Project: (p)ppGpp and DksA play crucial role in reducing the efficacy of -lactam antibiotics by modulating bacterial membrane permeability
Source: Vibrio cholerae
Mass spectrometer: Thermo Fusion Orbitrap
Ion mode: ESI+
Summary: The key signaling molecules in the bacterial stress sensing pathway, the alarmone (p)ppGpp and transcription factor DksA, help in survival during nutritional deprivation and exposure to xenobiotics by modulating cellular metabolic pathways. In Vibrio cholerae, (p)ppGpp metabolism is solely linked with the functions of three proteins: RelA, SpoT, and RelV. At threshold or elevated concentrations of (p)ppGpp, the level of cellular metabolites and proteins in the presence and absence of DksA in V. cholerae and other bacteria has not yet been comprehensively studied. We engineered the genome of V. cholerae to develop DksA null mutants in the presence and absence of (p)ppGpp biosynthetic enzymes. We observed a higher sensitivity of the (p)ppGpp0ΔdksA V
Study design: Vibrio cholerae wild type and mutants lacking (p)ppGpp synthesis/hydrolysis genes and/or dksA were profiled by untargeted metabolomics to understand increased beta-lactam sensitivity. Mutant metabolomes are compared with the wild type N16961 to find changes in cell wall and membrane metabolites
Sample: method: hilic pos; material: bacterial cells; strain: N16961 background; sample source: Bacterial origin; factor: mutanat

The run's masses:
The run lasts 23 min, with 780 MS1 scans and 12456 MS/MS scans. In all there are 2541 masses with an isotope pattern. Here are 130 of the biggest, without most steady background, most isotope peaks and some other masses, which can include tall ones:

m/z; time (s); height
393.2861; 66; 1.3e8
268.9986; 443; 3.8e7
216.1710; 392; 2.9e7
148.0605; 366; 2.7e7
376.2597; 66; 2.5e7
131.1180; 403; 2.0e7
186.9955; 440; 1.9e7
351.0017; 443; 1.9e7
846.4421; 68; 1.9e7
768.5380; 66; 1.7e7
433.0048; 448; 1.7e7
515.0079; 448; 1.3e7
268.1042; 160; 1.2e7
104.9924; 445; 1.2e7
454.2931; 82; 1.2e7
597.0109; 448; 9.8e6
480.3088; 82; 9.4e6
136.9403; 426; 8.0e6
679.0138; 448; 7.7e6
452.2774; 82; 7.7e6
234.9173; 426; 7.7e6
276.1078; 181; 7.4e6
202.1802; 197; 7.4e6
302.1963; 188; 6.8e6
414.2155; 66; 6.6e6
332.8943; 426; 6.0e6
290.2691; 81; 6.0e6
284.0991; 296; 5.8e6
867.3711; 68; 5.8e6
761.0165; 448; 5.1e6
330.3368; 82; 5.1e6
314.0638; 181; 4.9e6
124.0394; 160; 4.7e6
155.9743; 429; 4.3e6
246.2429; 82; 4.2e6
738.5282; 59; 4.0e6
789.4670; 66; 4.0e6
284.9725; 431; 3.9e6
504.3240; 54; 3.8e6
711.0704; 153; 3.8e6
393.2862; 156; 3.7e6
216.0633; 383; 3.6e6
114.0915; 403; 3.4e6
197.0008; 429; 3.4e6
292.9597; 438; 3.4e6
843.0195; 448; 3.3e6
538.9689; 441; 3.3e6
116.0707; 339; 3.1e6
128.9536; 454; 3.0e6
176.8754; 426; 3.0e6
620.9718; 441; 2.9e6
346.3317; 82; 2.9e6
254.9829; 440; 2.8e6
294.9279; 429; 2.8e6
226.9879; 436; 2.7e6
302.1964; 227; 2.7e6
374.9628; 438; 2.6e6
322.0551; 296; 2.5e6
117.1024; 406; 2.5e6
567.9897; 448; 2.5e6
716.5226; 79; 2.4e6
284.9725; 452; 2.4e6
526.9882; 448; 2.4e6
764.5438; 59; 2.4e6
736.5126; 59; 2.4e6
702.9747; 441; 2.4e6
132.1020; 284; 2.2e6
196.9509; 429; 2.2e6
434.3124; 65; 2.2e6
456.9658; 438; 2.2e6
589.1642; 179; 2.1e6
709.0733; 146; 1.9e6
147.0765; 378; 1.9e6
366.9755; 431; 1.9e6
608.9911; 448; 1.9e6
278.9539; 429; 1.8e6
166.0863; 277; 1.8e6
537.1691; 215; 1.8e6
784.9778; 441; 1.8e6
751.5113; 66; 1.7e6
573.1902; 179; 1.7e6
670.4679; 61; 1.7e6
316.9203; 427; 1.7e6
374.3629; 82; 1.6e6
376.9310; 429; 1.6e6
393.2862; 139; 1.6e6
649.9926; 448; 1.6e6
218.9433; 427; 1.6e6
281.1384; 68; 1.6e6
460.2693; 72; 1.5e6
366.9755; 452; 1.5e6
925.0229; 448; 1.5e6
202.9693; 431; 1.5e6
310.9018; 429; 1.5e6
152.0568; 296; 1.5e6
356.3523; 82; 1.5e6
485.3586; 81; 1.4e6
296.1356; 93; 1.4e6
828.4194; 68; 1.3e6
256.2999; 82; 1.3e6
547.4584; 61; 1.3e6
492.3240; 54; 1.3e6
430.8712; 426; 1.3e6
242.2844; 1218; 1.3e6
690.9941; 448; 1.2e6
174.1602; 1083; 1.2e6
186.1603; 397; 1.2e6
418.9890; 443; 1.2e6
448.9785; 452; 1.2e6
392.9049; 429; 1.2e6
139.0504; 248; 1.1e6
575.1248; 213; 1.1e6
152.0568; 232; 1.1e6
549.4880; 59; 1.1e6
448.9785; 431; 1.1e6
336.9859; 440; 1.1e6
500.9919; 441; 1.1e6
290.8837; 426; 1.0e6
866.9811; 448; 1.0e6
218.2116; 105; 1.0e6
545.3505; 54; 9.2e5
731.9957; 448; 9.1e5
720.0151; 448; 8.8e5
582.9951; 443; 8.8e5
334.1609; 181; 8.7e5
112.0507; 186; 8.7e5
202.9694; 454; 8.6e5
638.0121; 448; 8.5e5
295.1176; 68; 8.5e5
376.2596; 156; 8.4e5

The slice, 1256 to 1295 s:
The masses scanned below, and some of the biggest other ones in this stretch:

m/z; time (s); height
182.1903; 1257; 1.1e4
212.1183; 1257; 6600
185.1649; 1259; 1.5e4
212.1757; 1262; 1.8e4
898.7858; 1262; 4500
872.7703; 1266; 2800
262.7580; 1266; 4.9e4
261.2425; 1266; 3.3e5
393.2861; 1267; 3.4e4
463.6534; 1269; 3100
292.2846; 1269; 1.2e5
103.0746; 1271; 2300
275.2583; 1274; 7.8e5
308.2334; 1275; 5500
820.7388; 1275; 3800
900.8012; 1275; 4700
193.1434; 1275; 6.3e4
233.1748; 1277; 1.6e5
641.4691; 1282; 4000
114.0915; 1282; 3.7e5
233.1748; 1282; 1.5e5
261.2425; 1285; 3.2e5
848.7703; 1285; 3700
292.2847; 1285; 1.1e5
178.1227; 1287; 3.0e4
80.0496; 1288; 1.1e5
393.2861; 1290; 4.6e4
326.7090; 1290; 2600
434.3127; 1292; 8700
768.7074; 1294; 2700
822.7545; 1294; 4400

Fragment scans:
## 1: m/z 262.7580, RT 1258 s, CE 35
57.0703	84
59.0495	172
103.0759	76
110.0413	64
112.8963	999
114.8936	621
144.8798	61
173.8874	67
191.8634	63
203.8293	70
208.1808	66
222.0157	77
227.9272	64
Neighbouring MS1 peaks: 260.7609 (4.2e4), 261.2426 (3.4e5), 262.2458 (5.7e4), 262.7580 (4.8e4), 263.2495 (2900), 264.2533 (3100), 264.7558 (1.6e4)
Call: Likely inorganic or metal-containing ion. This scan alone may not settle the call. The spectrum may be mixed.

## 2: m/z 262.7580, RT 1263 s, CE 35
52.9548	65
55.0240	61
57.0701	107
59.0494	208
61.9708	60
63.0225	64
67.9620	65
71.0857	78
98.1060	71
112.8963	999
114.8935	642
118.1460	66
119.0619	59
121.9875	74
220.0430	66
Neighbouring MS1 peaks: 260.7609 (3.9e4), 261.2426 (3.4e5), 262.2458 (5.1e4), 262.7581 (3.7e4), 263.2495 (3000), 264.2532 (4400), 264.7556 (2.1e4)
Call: Likely inorganic or metal-containing ion. This scan alone may not settle the call. The spectrum may be mixed.

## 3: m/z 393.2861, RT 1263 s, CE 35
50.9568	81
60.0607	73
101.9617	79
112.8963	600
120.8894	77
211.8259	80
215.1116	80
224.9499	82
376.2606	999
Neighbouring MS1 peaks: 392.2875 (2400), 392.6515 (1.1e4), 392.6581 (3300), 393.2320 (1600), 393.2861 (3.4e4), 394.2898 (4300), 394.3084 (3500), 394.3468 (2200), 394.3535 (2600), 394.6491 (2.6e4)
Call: Tentative composition C21H37N4O3+. This scan alone may not settle the call.
Fragment ions:
m/z 376.2606 C21H34N3O3+

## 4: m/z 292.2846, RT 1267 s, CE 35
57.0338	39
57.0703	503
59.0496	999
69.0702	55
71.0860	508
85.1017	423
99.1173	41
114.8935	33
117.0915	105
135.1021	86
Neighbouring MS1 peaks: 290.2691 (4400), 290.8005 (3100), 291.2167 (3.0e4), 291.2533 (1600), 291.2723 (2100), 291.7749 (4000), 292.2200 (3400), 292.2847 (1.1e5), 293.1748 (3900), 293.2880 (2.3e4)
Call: Likely formula C16H34O3 ([M+NH4]+, ion C16H38NO3+).
Fragment ions:
m/z 135.1021 C6H15O3+
m/z 117.0915 C6H13O2+
m/z 99.1173 C7H15+
m/z 85.1017 C6H13+
m/z 71.0860 C5H11+
m/z 69.0702 C5H9+
m/z 59.0496 C3H7O+
m/z 57.0703 C4H9+

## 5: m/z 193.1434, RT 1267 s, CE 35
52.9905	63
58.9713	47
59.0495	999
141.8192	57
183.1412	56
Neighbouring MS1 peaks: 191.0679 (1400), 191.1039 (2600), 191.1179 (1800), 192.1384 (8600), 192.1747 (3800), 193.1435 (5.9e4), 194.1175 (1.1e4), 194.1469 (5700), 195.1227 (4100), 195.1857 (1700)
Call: Ion formula C9H21O4+; adduct and structure open.
Fragment ions:
m/z 59.0495 C3H7O+

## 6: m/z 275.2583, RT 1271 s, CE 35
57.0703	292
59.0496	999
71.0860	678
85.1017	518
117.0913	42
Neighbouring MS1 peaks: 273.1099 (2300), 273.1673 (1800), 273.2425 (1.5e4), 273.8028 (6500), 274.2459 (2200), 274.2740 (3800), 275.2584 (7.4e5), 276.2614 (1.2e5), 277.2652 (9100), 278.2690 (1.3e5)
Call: Likely formula C16H34O3 ([M+H]+, ion C16H35O3+).
Fragment ions:
m/z 117.0913 C6H13O2+
m/z 85.1017 C6H13+
m/z 71.0860 C5H11+
m/z 59.0496 C3H7O+
m/z 57.0703 C4H9+
Possible structures for C16H34O3 [M+H]+ (probability):
1-(1-decoxypropan-2-yloxy)propan-2-ol, CCCCCCCCCCOCC(C)OCC(C)O (0.11)
CC(C)CCCC(C)CCOCC(C)OCC(C)O (in silico) (0.08)
something else (0.81)

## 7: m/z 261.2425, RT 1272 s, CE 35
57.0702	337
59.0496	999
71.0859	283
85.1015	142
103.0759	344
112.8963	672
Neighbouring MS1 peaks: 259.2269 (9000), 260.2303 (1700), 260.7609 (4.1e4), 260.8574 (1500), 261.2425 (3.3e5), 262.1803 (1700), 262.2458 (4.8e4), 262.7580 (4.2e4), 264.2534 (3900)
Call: Likely formula C15H32O3 ([M+H]+, ion C15H33O3+). Class: Organooxygen compounds.
Fragment ions:
m/z 103.0759 C5H11O2+
m/z 85.1015 C6H13+
m/z 71.0859 C5H11+
m/z 59.0496 C3H7O+
m/z 57.0702 C4H9+
Possible structures for C15H32O3 [M+H]+ (probability):
1-[2-(2-methoxyethoxy)ethoxy]decane, CCCCCCCCCCOCCOCCOC (0.45)
something else (0.55)

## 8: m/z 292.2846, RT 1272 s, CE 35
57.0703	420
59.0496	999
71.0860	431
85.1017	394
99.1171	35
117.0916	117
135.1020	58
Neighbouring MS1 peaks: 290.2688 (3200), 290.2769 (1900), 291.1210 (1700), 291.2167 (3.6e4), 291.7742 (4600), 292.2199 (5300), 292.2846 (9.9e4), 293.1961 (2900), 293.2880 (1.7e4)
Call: Likely formula C16H34O3 ([M+NH4]+, ion C16H38NO3+).
Fragment ions:
m/z 135.1020 C6H15O3+
m/z 117.0916 C6H13O2+
m/z 85.1017 C6H13+
m/z 71.0860 C5H11+
m/z 59.0496 C3H7O+
m/z 57.0703 C4H9+

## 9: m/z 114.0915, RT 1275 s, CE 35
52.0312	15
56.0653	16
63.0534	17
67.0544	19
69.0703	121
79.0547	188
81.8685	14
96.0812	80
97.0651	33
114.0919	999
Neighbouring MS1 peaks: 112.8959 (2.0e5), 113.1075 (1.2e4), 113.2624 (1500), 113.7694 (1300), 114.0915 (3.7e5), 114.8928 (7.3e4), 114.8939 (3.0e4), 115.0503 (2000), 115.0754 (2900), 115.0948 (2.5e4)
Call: Ion formula C6H12NO+; adduct and structure open.
Fragment ions:
m/z 114.0919 C6H12NO+ precursor
m/z 97.0651 C6H9O+
m/z 96.0812 C6H10N+
m/z 79.0547 C6H7+
m/z 69.0703 C5H9+
m/z 67.0544 C5H7+

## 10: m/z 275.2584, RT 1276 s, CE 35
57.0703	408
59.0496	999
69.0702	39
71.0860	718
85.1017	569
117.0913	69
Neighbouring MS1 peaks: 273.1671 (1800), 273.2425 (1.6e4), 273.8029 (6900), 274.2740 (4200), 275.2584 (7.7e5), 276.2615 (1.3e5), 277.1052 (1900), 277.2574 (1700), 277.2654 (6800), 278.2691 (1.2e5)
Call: Likely formula C16H34O3 ([M+H]+, ion C16H35O3+).
Fragment ions:
m/z 117.0913 C6H13O2+
m/z 85.1017 C6H13+
m/z 71.0860 C5H11+
m/z 59.0496 C3H7O+
m/z 57.0703 C4H9+
Possible structures for C16H34O3 [M+H]+ (probability):
1-(1-decoxypropan-2-yloxy)propan-2-ol, CCCCCCCCCCOCC(C)OCC(C)O (0.11)
CC(C)CCCC(C)CCOCC(C)OCC(C)O (in silico) (0.08)
something else (0.81)

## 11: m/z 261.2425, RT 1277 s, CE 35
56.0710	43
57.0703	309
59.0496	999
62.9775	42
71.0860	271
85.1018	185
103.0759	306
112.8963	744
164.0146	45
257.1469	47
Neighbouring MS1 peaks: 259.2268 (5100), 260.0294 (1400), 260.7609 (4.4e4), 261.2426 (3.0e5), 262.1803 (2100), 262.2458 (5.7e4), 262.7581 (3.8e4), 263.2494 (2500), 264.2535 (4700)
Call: Likely formula C15H32O3 ([M+H]+, ion C15H33O3+).
Fragment ions:
m/z 103.0759 C5H11O2+
m/z 85.1018 C6H13+
m/z 71.0860 C5H11+
m/z 59.0496 C3H7O+
m/z 57.0703 C4H9+
Possible structures for C15H32O3 [M+H]+ (probability):
1-[2-(2-methoxyethoxy)ethoxy]decane, CCCCCCCCCCOCCOCCOC (0.45)
something else (0.55)

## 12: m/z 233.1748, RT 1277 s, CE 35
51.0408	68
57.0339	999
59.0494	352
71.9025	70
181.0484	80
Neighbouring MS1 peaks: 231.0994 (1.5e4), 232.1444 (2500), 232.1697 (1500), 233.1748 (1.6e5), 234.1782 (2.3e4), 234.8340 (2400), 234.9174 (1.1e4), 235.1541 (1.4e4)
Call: Ion formula C12H25O4+; adduct and structure open.
Fragment ions:
m/z 59.0494 C3H7O+
m/z 57.0339 C3H5O+
Possible structures (probability):
Tetrapropylene glycol, CC(O)COC(C)COC(C)COC(C)CO as [M+H-H2O]+ (0.07)
3-[3-(3-prop-2-enoxypropoxy)propoxy]propan-1-ol, C=CCOCCCOCCCOCCCO as [M+H]+ (0.06)
CC=COC(C)COCC(C)OCC(C)O as [M+H]+ (in silico) (0.04)
CC(O)COC(C)COCC(C)OCC(C)O as [M+H-H2O]+ (0.03)
something else (0.80)

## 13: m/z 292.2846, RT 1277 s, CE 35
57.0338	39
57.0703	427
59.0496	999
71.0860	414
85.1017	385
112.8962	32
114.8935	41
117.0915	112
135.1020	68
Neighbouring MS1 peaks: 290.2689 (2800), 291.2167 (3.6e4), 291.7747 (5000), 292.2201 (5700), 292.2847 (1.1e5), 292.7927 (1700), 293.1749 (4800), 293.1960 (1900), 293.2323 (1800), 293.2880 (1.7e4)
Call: Likely formula C16H34O3 ([M+NH4]+, ion C16H38NO3+).
Fragment ions:
m/z 135.1020 C6H15O3+
m/z 117.0915 C6H13O2+
m/z 85.1017 C6H13+
m/z 71.0860 C5H11+
m/z 59.0496 C3H7O+
m/z 57.0703 C4H9+

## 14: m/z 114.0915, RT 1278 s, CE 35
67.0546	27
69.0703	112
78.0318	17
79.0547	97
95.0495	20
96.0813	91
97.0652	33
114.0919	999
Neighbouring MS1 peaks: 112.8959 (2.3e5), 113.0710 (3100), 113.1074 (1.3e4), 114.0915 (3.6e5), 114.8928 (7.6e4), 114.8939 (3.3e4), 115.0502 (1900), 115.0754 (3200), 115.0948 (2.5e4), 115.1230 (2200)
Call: Ion formula C6H12NO+; adduct and structure open.
Fragment ions:
m/z 114.0919 C6H12NO+ precursor
m/z 97.0652 C6H9O+
m/z 96.0813 C6H10N+
m/z 79.0547 C6H7+
m/z 69.0703 C5H9+
m/z 67.0546 C5H7+

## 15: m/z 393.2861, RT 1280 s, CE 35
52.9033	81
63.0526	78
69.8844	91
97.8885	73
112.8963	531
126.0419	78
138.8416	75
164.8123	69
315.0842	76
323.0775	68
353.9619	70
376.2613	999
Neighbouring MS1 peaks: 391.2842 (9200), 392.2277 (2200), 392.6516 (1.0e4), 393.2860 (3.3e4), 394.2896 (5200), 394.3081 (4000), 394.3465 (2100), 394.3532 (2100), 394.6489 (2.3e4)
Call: [M+NH4]+ of C21H33N3O3; best candidate, uncertain: CC(C)(C)C(=O)Nc1cc(NC(=O)C(C)(C)C)cc(NC(=O)C(C)(C)C)c1. Class: Benzene and substituted derivatives. This scan alone may not settle the call.
Fragment ions:
m/z 376.2613 C21H34N3O3+
Possible structures for C21H33N3O3 [M+NH4]+ (probability):
CC(C)(C)C(=O)Nc1cc(NC(=O)C(C)(C)C)cc(NC(=O)C(C)(C)C)c1 (0.56)
something else (0.44)

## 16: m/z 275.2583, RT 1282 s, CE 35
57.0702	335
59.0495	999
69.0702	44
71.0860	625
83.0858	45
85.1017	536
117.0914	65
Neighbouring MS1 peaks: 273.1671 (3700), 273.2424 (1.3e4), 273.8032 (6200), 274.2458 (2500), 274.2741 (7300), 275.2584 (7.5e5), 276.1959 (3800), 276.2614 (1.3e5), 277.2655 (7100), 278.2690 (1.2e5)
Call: Likely formula C16H34O3 ([M+H]+, ion C16H35O3+).
Fragment ions:
m/z 117.0914 C6H13O2+
m/z 85.1017 C6H13+
m/z 83.0858 C6H11+
m/z 71.0860 C5H11+
m/z 69.0702 C5H9+
m/z 59.0495 C3H7O+
m/z 57.0702 C4H9+
Possible structures for C16H34O3 [M+H]+ (probability):
1-(1-decoxypropan-2-yloxy)propan-2-ol, CCCCCCCCCCOCC(C)OCC(C)O (0.11)
CC(C)CCCC(C)CCOCC(C)OCC(C)O (in silico) (0.08)
something else (0.81)

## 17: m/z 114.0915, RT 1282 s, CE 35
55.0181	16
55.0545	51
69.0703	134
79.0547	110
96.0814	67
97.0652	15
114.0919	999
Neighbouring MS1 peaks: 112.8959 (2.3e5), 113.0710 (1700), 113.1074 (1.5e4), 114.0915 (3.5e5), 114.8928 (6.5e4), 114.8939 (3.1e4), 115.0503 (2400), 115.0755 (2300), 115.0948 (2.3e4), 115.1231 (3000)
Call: Ion formula C6H12NO+; adduct and structure open.
Fragment ions:
m/z 114.0919 C6H12NO+ precursor
m/z 97.0652 C6H9O+
m/z 96.0814 C6H10N+
m/z 79.0547 C6H7+
m/z 69.0703 C5H9+
m/z 55.0545 C4H7+
m/z 55.0181 C3H3O+

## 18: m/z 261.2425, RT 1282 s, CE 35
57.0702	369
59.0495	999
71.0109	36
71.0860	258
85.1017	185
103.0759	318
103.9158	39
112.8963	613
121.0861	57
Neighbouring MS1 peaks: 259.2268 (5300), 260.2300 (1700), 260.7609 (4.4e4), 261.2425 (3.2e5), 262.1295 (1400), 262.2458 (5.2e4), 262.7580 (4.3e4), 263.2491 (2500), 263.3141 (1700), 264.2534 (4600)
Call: Likely formula C15H32O3 ([M+H]+, ion C15H33O3+). Class: Organooxygen compounds.
Fragment ions:
m/z 121.0861 C5H13O3+
m/z 103.0759 C5H11O2+
m/z 85.1017 C6H13+
m/z 71.0860 C5H11+
m/z 59.0495 C3H7O+
m/z 57.0702 C4H9+
Possible structures for C15H32O3 [M+H]+ (probability):
1-[2-(2-methoxyethoxy)ethoxy]decane, CCCCCCCCCCOCCOCCOC (0.45)
something else (0.55)

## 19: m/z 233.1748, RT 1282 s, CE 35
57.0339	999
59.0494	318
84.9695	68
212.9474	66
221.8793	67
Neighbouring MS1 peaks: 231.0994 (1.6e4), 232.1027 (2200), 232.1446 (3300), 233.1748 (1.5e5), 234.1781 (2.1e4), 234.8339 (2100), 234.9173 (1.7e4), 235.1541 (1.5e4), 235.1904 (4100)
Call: Ion formula C12H25O4+; adduct and structure open.
Fragment ions:
m/z 59.0494 C3H7O+
m/z 57.0339 C3H5O+
Possible structures (probability):
CC=COC(C)COCC(C)OCC(C)O as [M+H]+ (in silico) (0.06)
Tetrapropylene glycol, CC(O)COC(C)COC(C)COC(C)CO as [M+H-H2O]+ (0.05)
something else (0.89)

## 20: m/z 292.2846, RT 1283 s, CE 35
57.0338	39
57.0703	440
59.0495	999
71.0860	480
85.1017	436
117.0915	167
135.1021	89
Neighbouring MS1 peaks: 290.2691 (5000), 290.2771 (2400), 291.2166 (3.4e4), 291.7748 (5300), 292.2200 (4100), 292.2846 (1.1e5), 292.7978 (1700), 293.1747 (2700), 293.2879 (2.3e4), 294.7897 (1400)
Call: Likely formula C16H34O3 ([M+NH4]+, ion C16H38NO3+).
Fragment ions:
m/z 135.1021 C6H15O3+
m/z 117.0915 C6H13O2+
m/z 85.1017 C6H13+
m/z 71.0860 C5H11+
m/z 59.0495 C3H7O+
m/z 57.0703 C4H9+

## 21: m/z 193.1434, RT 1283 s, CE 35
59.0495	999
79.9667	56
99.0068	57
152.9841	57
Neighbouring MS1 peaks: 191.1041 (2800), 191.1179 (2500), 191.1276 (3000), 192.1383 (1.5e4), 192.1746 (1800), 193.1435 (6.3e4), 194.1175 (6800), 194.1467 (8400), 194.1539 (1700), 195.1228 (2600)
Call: Ion formula C9H21O4+; adduct and structure open.
Fragment ions:
m/z 59.0495 C3H7O+

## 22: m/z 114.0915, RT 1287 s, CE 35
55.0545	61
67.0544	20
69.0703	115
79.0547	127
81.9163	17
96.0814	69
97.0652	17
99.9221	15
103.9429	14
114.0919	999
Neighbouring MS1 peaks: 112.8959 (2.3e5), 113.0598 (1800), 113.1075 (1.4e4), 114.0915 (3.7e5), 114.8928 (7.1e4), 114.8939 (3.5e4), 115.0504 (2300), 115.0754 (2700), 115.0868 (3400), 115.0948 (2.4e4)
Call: Ion formula C6H12NO+; adduct and structure open.
Fragment ions:
m/z 114.0919 C6H12NO+ precursor
m/z 97.0652 C6H9O+
m/z 96.0814 C6H10N+
m/z 79.0547 C6H7+
m/z 69.0703 C5H9+
m/z 67.0544 C5H7+
m/z 55.0545 C4H7+

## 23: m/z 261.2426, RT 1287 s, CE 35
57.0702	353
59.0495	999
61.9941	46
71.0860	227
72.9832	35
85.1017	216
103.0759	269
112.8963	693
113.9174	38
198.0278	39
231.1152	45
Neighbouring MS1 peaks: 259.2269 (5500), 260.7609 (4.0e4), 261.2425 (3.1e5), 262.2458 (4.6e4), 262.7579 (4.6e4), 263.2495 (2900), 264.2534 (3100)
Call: Likely formula C15H32O3 ([M+H]+, ion C15H33O3+). Class: Organooxygen compounds.
Fragment ions:
m/z 103.0759 C5H11O2+
m/z 85.1017 C6H13+
m/z 71.0860 C5H11+
m/z 59.0495 C3H7O+
m/z 57.0702 C4H9+
Possible structures for C15H32O3 [M+H]+ (probability):
1-[2-(2-methoxyethoxy)ethoxy]decane, CCCCCCCCCCOCCOCCOC (0.45)
something else (0.55)

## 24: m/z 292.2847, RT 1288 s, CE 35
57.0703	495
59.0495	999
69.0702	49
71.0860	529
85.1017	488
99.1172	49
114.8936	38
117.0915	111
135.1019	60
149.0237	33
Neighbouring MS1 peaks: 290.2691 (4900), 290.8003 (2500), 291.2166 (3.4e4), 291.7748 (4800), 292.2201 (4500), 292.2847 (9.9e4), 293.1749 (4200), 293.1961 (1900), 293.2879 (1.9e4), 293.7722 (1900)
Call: Likely formula C16H34O3 ([M+NH4]+, ion C16H38NO3+).
Fragment ions:
m/z 135.1019 C6H15O3+
m/z 117.0915 C6H13O2+
m/z 99.1172 C7H15+
m/z 85.1017 C6H13+
m/z 71.0860 C5H11+
m/z 69.0702 C5H9+
m/z 59.0495 C3H7O+
m/z 57.0703 C4H9+

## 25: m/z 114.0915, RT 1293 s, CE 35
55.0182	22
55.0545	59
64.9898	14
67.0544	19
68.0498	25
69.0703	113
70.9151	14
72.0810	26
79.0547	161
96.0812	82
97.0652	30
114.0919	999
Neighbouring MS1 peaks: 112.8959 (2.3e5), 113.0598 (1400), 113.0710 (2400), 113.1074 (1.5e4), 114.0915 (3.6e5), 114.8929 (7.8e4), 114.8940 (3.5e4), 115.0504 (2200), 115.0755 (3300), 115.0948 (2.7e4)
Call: Ion formula C6H12NO+; adduct and structure open.
Fragment ions:
m/z 114.0919 C6H12NO+ precursor
m/z 97.0652 C6H9O+
m/z 96.0812 C6H10N+
m/z 79.0547 C6H7+
m/z 72.0810 C4H10N+
m/z 69.0703 C5H9+
m/z 68.0498 C4H6N+
m/z 67.0544 C5H7+
m/z 55.0545 C4H7+
m/z 55.0182 C3H3O+

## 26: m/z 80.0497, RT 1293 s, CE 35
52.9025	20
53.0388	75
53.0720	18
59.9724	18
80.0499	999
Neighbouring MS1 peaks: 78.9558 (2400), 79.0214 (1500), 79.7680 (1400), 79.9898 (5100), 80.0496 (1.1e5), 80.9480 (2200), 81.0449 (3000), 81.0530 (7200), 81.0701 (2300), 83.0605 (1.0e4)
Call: Ion formula C5H6N+; adduct and structure open.
Fragment ions:
m/z 80.0499 C5H6N+ precursor
m/z 53.0388 C4H5+

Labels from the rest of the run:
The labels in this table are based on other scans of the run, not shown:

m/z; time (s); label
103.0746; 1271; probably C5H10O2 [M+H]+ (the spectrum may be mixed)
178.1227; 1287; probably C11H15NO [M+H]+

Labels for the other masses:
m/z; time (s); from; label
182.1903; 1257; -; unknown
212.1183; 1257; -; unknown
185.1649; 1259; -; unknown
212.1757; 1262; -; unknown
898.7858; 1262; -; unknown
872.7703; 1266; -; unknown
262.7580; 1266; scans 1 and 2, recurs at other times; probably an inorganic or metal-containing ion (perhaps background, or a peak's tail)
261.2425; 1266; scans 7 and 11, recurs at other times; probably C15H32O3 [M+H]+ (perhaps background, or a peak's tail)
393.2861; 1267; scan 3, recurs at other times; tentatively C21H37N4O3+ (perhaps background, or a peak's tail)
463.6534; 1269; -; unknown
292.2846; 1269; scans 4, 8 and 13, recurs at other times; probably C16H34O3 [M+NH4]+ (perhaps background, or a peak's tail)
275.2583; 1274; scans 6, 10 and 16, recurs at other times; probably C16H34O3 [M+H]+ (perhaps background, or a peak's tail)
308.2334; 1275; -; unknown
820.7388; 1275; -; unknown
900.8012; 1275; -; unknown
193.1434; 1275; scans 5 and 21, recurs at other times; C9H21O4+ (perhaps background, or a peak's tail)
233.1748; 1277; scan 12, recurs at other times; C12H25O4+ (perhaps background, or a peak's tail)
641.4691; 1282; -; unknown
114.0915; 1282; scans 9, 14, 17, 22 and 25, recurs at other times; C6H12NO+ (perhaps background, or a peak's tail)
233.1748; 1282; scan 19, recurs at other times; C12H25O4+ (perhaps background, or a peak's tail)
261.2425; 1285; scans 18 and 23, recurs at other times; probably C15H32O3 [M+H]+ (perhaps background, or a peak's tail)
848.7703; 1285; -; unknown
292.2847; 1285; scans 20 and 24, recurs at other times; probably C16H34O3 [M+NH4]+ (perhaps background, or a peak's tail)
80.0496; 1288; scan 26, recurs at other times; C5H6N+ (perhaps background, or a peak's tail)
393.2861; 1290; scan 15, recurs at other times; tentatively CC(C)(C)C(=O)Nc1cc(NC(=O)C(C)(C)C)cc(NC(=O)C(C)(C)C)c1, C21H33N3O3 [M+NH4]+, usually a lab contaminant (perhaps background, or a peak's tail)
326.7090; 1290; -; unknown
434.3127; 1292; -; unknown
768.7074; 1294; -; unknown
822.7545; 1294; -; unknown